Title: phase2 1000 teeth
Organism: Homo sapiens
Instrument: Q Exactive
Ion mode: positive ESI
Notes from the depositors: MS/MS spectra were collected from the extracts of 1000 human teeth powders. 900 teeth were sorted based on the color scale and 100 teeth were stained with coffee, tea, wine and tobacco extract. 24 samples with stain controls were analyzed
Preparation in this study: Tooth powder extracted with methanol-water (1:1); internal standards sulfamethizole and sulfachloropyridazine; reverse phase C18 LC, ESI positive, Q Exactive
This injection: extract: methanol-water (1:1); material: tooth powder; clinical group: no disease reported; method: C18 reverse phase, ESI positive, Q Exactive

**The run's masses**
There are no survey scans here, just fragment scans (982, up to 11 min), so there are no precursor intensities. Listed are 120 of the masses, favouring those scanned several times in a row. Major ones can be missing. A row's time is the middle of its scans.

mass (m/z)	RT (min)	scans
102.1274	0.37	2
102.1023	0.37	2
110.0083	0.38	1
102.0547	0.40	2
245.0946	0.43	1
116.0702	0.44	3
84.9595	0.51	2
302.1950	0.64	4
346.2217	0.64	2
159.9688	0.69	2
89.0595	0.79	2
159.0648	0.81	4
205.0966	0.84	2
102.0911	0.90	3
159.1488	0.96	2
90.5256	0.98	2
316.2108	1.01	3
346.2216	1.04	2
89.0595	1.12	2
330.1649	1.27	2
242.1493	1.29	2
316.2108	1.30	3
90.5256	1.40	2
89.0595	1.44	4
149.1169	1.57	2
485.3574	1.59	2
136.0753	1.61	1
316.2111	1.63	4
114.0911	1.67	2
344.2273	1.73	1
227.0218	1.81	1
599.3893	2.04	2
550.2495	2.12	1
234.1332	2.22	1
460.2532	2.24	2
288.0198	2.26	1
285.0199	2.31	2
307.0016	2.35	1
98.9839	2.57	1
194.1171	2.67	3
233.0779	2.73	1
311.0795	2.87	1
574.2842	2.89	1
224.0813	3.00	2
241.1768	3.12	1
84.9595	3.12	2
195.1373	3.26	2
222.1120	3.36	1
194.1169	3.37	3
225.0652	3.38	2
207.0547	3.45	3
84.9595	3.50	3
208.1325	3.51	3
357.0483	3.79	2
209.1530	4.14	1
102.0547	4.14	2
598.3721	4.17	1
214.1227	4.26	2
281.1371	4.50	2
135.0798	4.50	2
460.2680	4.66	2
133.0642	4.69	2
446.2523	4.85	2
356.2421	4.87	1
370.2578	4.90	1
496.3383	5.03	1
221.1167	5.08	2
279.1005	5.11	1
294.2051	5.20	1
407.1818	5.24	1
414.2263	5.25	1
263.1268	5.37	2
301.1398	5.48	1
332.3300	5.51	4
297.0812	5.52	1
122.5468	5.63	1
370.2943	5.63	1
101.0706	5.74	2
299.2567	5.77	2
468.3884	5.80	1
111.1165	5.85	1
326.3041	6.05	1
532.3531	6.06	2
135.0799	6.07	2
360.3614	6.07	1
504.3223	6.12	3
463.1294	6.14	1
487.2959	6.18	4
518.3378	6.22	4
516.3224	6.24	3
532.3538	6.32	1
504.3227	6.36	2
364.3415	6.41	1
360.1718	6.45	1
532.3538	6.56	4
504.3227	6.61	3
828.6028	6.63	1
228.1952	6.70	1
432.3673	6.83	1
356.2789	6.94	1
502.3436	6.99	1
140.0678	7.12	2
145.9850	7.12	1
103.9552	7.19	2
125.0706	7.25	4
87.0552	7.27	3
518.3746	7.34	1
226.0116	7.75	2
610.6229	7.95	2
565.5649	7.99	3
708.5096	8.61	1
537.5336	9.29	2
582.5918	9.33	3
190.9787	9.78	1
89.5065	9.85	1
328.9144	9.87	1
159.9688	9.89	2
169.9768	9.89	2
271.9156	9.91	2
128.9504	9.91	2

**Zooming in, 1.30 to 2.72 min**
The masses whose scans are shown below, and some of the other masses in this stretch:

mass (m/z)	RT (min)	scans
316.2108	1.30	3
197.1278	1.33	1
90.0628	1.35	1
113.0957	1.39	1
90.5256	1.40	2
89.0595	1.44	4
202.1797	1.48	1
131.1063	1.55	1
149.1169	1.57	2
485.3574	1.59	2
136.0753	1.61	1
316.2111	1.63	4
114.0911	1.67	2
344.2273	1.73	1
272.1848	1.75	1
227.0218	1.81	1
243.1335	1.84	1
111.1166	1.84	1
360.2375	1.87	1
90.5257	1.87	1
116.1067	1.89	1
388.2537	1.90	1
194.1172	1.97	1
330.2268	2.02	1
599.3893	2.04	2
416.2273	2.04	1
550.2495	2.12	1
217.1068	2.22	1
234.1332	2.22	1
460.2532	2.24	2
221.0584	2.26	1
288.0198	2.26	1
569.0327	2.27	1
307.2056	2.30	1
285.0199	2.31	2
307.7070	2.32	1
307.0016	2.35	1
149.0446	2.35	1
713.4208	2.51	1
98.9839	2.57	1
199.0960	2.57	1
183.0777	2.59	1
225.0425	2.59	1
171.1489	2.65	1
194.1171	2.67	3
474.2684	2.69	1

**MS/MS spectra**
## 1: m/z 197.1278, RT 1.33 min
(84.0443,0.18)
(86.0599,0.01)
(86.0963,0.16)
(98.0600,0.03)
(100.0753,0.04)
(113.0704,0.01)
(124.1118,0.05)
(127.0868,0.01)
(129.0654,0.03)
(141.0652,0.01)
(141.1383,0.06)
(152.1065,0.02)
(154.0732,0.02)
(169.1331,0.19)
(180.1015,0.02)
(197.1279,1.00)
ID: Fragments: 169.1331 C9H17N2O+, 141.1383 C8H17N2+, 124.1118 C8H14N+, 100.0753 C5H10NO+, 86.0963 C5H12N+, 84.0443 C4H6NO+. The ion is C10H17N2O2+.

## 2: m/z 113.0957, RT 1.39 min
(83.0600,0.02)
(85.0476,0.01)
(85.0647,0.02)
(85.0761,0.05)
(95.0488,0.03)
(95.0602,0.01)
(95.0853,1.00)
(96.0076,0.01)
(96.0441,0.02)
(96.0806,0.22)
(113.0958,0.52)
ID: Ion C7H13O+, likely [M+H]+ of C7H12O; structure open.
Possible structures for C7H12O [M+H]+ (probability): 2-methylcyclohexanone, CC1CCCCC1=O, p=54%; 4-Heptenal, CCC=CCCC=O, p=5%; 5-Methyl-5-hexen-2-one, C=C(C)CCC(C)=O, p=5%; 5-Hepten-2-one, CC=CCCC(C)=O, p=5%; 4-methylcyclohexanone, CC1CCC(=O)CC1, p=4%; not listed, p=27%

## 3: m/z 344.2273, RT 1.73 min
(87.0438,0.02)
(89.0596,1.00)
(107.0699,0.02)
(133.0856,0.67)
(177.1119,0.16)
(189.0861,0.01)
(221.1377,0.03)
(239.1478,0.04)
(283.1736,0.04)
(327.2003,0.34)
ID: Fragments: 133.0856 C6H13O3+, 89.0596 C4H9O2+. heptaethylene glycol, OCCOCCOCCOCCOCCOCCOCCO; C14H30O8, [M+NH4]+. No standard was run.
Possible structures for C14H30O8 [M+NH4]+ (probability): heptaethylene glycol, OCCOCCOCCOCCOCCOCCOCCO, p=96%; not listed, p=4%

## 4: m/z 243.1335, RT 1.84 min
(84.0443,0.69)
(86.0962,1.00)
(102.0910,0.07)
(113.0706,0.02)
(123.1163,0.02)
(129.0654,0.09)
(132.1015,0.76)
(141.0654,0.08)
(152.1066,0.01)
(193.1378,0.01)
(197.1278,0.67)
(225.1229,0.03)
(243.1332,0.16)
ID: Peaks explained: 197.1278 C10H17N2O2+, 132.1015 C6H14NO2+, 86.0962 C5H12N+, 84.0443 C4H6NO+. Ion C11H19N2O4+, likely [M+H]+ of C11H18N2O4; structure open.
Possible structures for C11H18N2O4 [M+H]+ (probability): 3-(5-butan-2-yl-3,6-dioxopiperazin-2-yl)propanoic acid, CCC(C)C1NC(=O)C(CCC(=O)O)NC1=O, p=7%; PyroglutamylIsoleucine, CCC(C)C(NC(=O)C1CCC(=O)N1)C(=O)O, p=6%; Pyroglutamylleucine, CC(C)CC(NC(=O)C1CCC(=O)N1)C(=O)O, p=5%; not listed, p=82%

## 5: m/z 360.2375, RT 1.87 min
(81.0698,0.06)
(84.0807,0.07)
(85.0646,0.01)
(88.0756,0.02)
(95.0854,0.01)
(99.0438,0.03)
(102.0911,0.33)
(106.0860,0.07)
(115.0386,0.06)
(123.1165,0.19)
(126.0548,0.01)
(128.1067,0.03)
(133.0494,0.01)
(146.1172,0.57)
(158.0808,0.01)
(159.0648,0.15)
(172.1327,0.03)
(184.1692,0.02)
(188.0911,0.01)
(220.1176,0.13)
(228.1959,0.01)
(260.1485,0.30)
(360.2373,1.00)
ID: Peaks explained: 260.1485 C12H22NO5+, 220.1176 C9H18NO5+, 159.0648 C7H11O4+, 146.1172 C7H16NO2+, 123.1165 C9H15+, 102.0911 C5H12NO+. Ion C18H34NO6+, likely [M+H]+ of C18H33NO6; structure open. Likely class: Fatty Acyls.
Possible structures for C18H33NO6 [M+H]+ (probability): COC(=O)CCC(=O)OCCOCCN1C(C)(C)CC(O)CC1(C)C (in silico), p=13%; COC(=O)CCC(=O)OC1CC(C)(C)N(OCC(C)(C)O)C(C)(C)C1, p=7%; not listed, p=80%

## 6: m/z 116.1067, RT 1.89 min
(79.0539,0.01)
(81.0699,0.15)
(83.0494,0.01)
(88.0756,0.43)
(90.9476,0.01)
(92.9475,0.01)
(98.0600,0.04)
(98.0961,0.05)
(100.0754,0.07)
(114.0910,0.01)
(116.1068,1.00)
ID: Assigned product ions: 100.0754 C5H10NO+, 88.0756 C4H10NO+, 81.0699 C6H9+. The ion is C6H14NO+.

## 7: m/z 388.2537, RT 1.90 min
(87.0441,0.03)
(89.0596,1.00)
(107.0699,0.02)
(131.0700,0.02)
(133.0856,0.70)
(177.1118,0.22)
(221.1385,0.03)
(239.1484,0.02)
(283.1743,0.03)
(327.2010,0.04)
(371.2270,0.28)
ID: Assigned product ions: 371.2270 C16H35O9+, 177.1118 C8H17O4+, 133.0856 C6H13O3+, 89.0596 C4H9O2+. Octaethylene glycol, OCCOCCOCCOCCOCCOCCOCCOCCO; C16H34O9, [M+NH4]+. No standard was run.
Possible structures for C16H34O9 [M+NH4]+ (probability): Octaethylene glycol, OCCOCCOCCOCCOCCOCCOCCOCCO, p=91%; not listed, p=9%

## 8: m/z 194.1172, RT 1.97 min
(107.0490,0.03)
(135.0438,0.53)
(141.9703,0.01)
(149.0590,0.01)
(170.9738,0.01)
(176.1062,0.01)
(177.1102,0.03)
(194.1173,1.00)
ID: Peaks explained: 135.0438 C8H7O2+, 107.0490 C7H7O+. The ion is C11H16NO2+.

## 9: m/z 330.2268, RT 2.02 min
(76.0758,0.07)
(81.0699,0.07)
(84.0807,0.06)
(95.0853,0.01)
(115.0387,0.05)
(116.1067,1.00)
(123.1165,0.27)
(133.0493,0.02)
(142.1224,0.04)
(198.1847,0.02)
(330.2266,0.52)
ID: Assigned ions: 123.1165 C9H15+, 116.1067 C6H14NO+, 81.0699 C6H9+, 76.0758 C3H10NO+. Ion C17H32NO5+, likely [M+H]+ of C17H31NO5; structure open.
Possible structures for C17H31NO5 [M+H]+ (probability): COCCN1C(C)(C)CC(OC(=O)CCCC(=O)O)CC1(C)C (in silico), p=9%; COCCN1C(C)(C)CC(OC(=O)CCC(=O)OC)CC1(C)C (in silico), p=6%; not listed, p=85%

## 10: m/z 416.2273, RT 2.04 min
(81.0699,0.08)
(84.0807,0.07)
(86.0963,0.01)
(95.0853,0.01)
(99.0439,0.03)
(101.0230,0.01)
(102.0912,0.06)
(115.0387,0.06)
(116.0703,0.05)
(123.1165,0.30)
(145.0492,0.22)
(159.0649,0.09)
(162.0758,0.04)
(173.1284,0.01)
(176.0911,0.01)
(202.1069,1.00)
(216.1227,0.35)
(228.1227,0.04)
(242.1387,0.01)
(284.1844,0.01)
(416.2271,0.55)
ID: Assigned ions: 216.1227 C10H18NO4+, 202.1069 C9H16NO4+, 159.0649 C7H11O4+, 145.0492 C6H9O4+, 123.1165 C9H15+, 81.0699 C6H9+. Ion C20H34NO8+, likely [M+H]+ of C20H33NO8; structure open.
Possible structures for C20H33NO8 [M+H]+ (probability): COC(=O)CCC(=O)OC1CC(C)(C)N(CCOC(=O)CCC(=O)O)C(C)(C)C1 (in silico), p=21%; not listed, p=79%

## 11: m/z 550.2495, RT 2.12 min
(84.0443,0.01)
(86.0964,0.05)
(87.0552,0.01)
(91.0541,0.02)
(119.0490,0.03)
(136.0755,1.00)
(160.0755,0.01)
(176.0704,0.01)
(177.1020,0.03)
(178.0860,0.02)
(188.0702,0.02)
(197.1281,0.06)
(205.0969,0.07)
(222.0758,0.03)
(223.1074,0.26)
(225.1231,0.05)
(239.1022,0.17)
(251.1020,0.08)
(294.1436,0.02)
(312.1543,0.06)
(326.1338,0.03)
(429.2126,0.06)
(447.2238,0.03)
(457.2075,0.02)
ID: Fragment formulas: 251.1020 C12H15N2O4+, 239.1022 C11H15N2O4+, 223.1074 C11H15N2O3+, 136.0755 C8H10NO+. Ion C25H36N5O9+, likely [M+H]+ of C25H35N5O9; structure open.
Possible structures for C25H35N5O9 [M+H]+ (probability): CC(C)CC(NC(=O)C1CCC(=O)N1)C(=O)NC(CO)C(=O)NC(Cc1ccc(O)cc1)C(=O)NCC(=O)O (in silico), p=12%; CCC(C)C(NC(=O)C1CCC(=O)N1)C(=O)NC(CO)C(=O)NC(Cc1ccc(O)cc1)C(=O)NCC(=O)O (in silico), p=4%; not listed, p=84%

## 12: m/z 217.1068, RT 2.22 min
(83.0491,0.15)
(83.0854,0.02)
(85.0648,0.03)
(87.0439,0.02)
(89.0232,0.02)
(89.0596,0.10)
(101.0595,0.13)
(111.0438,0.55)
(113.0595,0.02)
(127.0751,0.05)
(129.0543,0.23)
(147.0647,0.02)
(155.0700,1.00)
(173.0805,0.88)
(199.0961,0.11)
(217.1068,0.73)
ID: Peaks explained: 173.0805 C8H13O4+, 155.0700 C8H11O3+. The ion is C10H17O5+.

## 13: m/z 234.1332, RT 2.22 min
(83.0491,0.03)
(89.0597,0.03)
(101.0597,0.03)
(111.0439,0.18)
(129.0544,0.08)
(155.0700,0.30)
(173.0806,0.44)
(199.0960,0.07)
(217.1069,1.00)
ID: Fragments: 217.1069 C10H17O5+, 199.0960 C10H15O4+, 173.0806 C8H13O4+, 155.0700 C8H11O3+, 129.0544 C6H9O3+, 111.0439 C6H7O2+. The ion is C10H20NO5+.

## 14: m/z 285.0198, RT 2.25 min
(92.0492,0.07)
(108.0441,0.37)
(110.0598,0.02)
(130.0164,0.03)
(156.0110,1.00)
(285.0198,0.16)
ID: Peaks explained: 156.0110 C6H6NO2S+, 108.0441 C6H6NO+. Putatively Sulfachloropyridazine (C10H9ClN4O2S, [M+H]+): Nc1ccc(S(=O)(=O)Nc2ccc(Cl)nn2)cc1

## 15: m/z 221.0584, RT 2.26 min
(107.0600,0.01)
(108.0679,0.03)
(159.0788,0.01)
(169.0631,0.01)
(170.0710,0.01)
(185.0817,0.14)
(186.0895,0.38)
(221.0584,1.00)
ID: Ion C10H10ClN4+, likely [M+H]+ of C10H9ClN4; structure open.
Possible structures for C10H9ClN4 [M+H]+ (probability): 4-N-(6-chloropyridazin-3-yl)benzene-1,4-diamine, Nc1ccc(Nc2ccc(Cl)nn2)cc1, p=23%; 4-N-(5-chloropyrimidin-2-yl)benzene-1,4-diamine, Nc1ccc(Nc2ncc(Cl)cn2)cc1, p=4%; Nc1ccc(Nc2nccc(Cl)n2)cc1 (in silico), p=3%; not listed, p=70%

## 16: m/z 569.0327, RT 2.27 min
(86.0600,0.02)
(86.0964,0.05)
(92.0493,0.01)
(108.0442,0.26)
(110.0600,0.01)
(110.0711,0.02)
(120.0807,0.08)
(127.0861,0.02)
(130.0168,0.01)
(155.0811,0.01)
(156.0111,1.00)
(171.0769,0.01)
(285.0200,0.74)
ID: Comes out with scan 14, and the two masses fit one molecule, C10H9ClN4O2S, as [M+H]+ there and [2M+H]+ here. The ion is then C20H19Cl2N8O4S2+.

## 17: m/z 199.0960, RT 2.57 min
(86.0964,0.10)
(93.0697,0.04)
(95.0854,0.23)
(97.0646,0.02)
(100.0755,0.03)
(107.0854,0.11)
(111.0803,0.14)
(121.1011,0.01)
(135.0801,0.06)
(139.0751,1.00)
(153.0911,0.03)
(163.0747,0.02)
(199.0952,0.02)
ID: Fragments: 139.0751 C8H11O2+, 111.0803 C7H11O+, 107.0854 C8H11+, 95.0854 C7H11+. Ion C10H15O4+, likely [M+H]+ of C10H14O4; structure open.

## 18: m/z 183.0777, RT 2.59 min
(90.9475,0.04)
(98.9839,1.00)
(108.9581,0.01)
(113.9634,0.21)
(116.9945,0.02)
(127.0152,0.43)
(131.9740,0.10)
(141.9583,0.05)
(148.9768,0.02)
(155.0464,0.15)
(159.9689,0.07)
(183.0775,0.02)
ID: Assigned ions: 155.0464 C4H12O4P+, 127.0152 C2H8O4P+, 98.9839 H4O4P+. Triethyl phosphate, CCOP(=O)(OCC)OCC; C6H15O4P, [M+H]+. No standard was run.
Possible structures for C6H15O4P [M+H]+ (probability): Triethyl phosphate, CCOP(=O)(OCC)OCC, p=97%; not listed, p=3%

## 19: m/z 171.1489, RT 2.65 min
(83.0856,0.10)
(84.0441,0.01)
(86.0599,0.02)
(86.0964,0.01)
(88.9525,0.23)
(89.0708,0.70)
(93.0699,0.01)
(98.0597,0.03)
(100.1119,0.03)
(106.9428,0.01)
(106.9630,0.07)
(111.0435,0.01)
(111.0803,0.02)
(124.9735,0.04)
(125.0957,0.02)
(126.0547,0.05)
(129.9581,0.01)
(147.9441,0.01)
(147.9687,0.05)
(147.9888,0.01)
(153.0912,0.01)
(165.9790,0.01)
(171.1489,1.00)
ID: Fragment formulas: 98.0597 C5H8NO+, 89.0708 C3H9N2O+, 83.0856 C6H11+. Ion C9H19N2O+, likely [M+H]+ of C9H18N2O; structure open.
Possible structures for C9H18N2O [M+H]+ (probability): 2-amino-N-cyclohexylpropanamide, CC(N)C(=O)NC1CCCCC1, p=14%; 1-Cyclohexyl-3-ethylurea, CCNC(=O)NC1CCCCC1, p=6%; not listed, p=80%

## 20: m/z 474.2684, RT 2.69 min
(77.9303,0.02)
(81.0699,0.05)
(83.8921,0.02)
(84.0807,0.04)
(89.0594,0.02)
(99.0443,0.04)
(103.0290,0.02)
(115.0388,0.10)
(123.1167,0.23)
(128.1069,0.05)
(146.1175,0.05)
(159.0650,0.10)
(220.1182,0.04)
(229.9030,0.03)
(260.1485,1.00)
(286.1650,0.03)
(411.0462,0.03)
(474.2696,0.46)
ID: Fragments: 260.1485 C12H22NO5+, 159.0650 C7H11O4+, 123.1167 C9H15+, 115.0388 C5H7O3+. The ion is C23H40NO9+.

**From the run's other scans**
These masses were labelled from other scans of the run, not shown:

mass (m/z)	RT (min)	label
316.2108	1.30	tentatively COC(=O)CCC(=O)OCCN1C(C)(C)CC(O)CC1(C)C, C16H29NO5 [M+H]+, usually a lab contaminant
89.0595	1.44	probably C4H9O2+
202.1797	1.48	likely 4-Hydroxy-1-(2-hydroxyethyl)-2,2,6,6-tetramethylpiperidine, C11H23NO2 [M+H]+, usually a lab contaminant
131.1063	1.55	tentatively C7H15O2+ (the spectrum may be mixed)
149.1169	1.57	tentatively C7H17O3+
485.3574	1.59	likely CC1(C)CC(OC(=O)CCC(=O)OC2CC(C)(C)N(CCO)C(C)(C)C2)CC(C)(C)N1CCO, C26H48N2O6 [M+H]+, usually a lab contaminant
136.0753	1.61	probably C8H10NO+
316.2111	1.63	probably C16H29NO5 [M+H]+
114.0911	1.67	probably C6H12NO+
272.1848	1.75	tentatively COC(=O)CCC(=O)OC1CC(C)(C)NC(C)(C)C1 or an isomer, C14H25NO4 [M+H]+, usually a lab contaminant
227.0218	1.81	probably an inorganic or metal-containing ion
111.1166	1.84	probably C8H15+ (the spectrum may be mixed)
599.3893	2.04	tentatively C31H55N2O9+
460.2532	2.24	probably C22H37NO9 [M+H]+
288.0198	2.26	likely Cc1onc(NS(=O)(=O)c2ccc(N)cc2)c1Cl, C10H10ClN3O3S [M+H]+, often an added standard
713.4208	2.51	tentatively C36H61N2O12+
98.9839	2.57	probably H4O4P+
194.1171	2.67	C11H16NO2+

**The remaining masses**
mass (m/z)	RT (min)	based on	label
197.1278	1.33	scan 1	C10H17N2O2+
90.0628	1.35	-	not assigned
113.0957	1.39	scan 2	probably C7H12O [M+H]+
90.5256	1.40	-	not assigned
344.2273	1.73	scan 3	heptaethylene glycol, C14H30O8 [M+NH4]+, usually a lab contaminant
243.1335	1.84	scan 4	probably C11H18N2O4 [M+H]+
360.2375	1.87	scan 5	probably C18H33NO6 [M+H]+
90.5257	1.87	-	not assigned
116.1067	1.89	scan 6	C6H14NO+
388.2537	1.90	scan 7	Octaethylene glycol, C16H34O9 [M+NH4]+, usually a lab contaminant
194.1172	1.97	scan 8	C11H16NO2+
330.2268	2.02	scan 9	probably C17H31NO5 [M+H]+
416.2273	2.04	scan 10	probably C20H33NO8 [M+H]+
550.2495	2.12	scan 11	probably C25H35N5O9 [M+H]+
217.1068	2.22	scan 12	C10H17O5+
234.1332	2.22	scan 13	C10H20NO5+
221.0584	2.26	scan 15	probably C10H9ClN4 [M+H]+
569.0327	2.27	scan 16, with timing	probably [2M+H]+ of the molecule that gives 285.0199 (putatively Sulfachloropyridazine), often an added standard
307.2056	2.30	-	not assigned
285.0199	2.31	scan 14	putatively Sulfachloropyridazine, C10H9ClN4O2S [M+H]+, often an added standard
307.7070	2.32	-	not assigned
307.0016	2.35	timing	probably [M+Na]+ of the molecule that gives 285.0199 (putatively Sulfachloropyridazine), often an added standard
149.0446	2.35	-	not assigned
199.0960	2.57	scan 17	probably C10H14O4 [M+H]+
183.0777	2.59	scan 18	Triethyl phosphate, C6H15O4P [M+H]+, usually a lab contaminant
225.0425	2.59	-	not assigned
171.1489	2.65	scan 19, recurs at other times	probably C9H18N2O [M+H]+ (perhaps background, or a peak's tail)
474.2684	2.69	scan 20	C23H40NO9+

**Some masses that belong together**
- At 2.31 min, 3 masses probably come from one molecule, putatively Sulfachloropyridazine (C10H9ClN4O2S), often an added standard: 285.0199 [M+H]+, 307.0016 [M+Na]+ and 569.0327 [2M+H]+.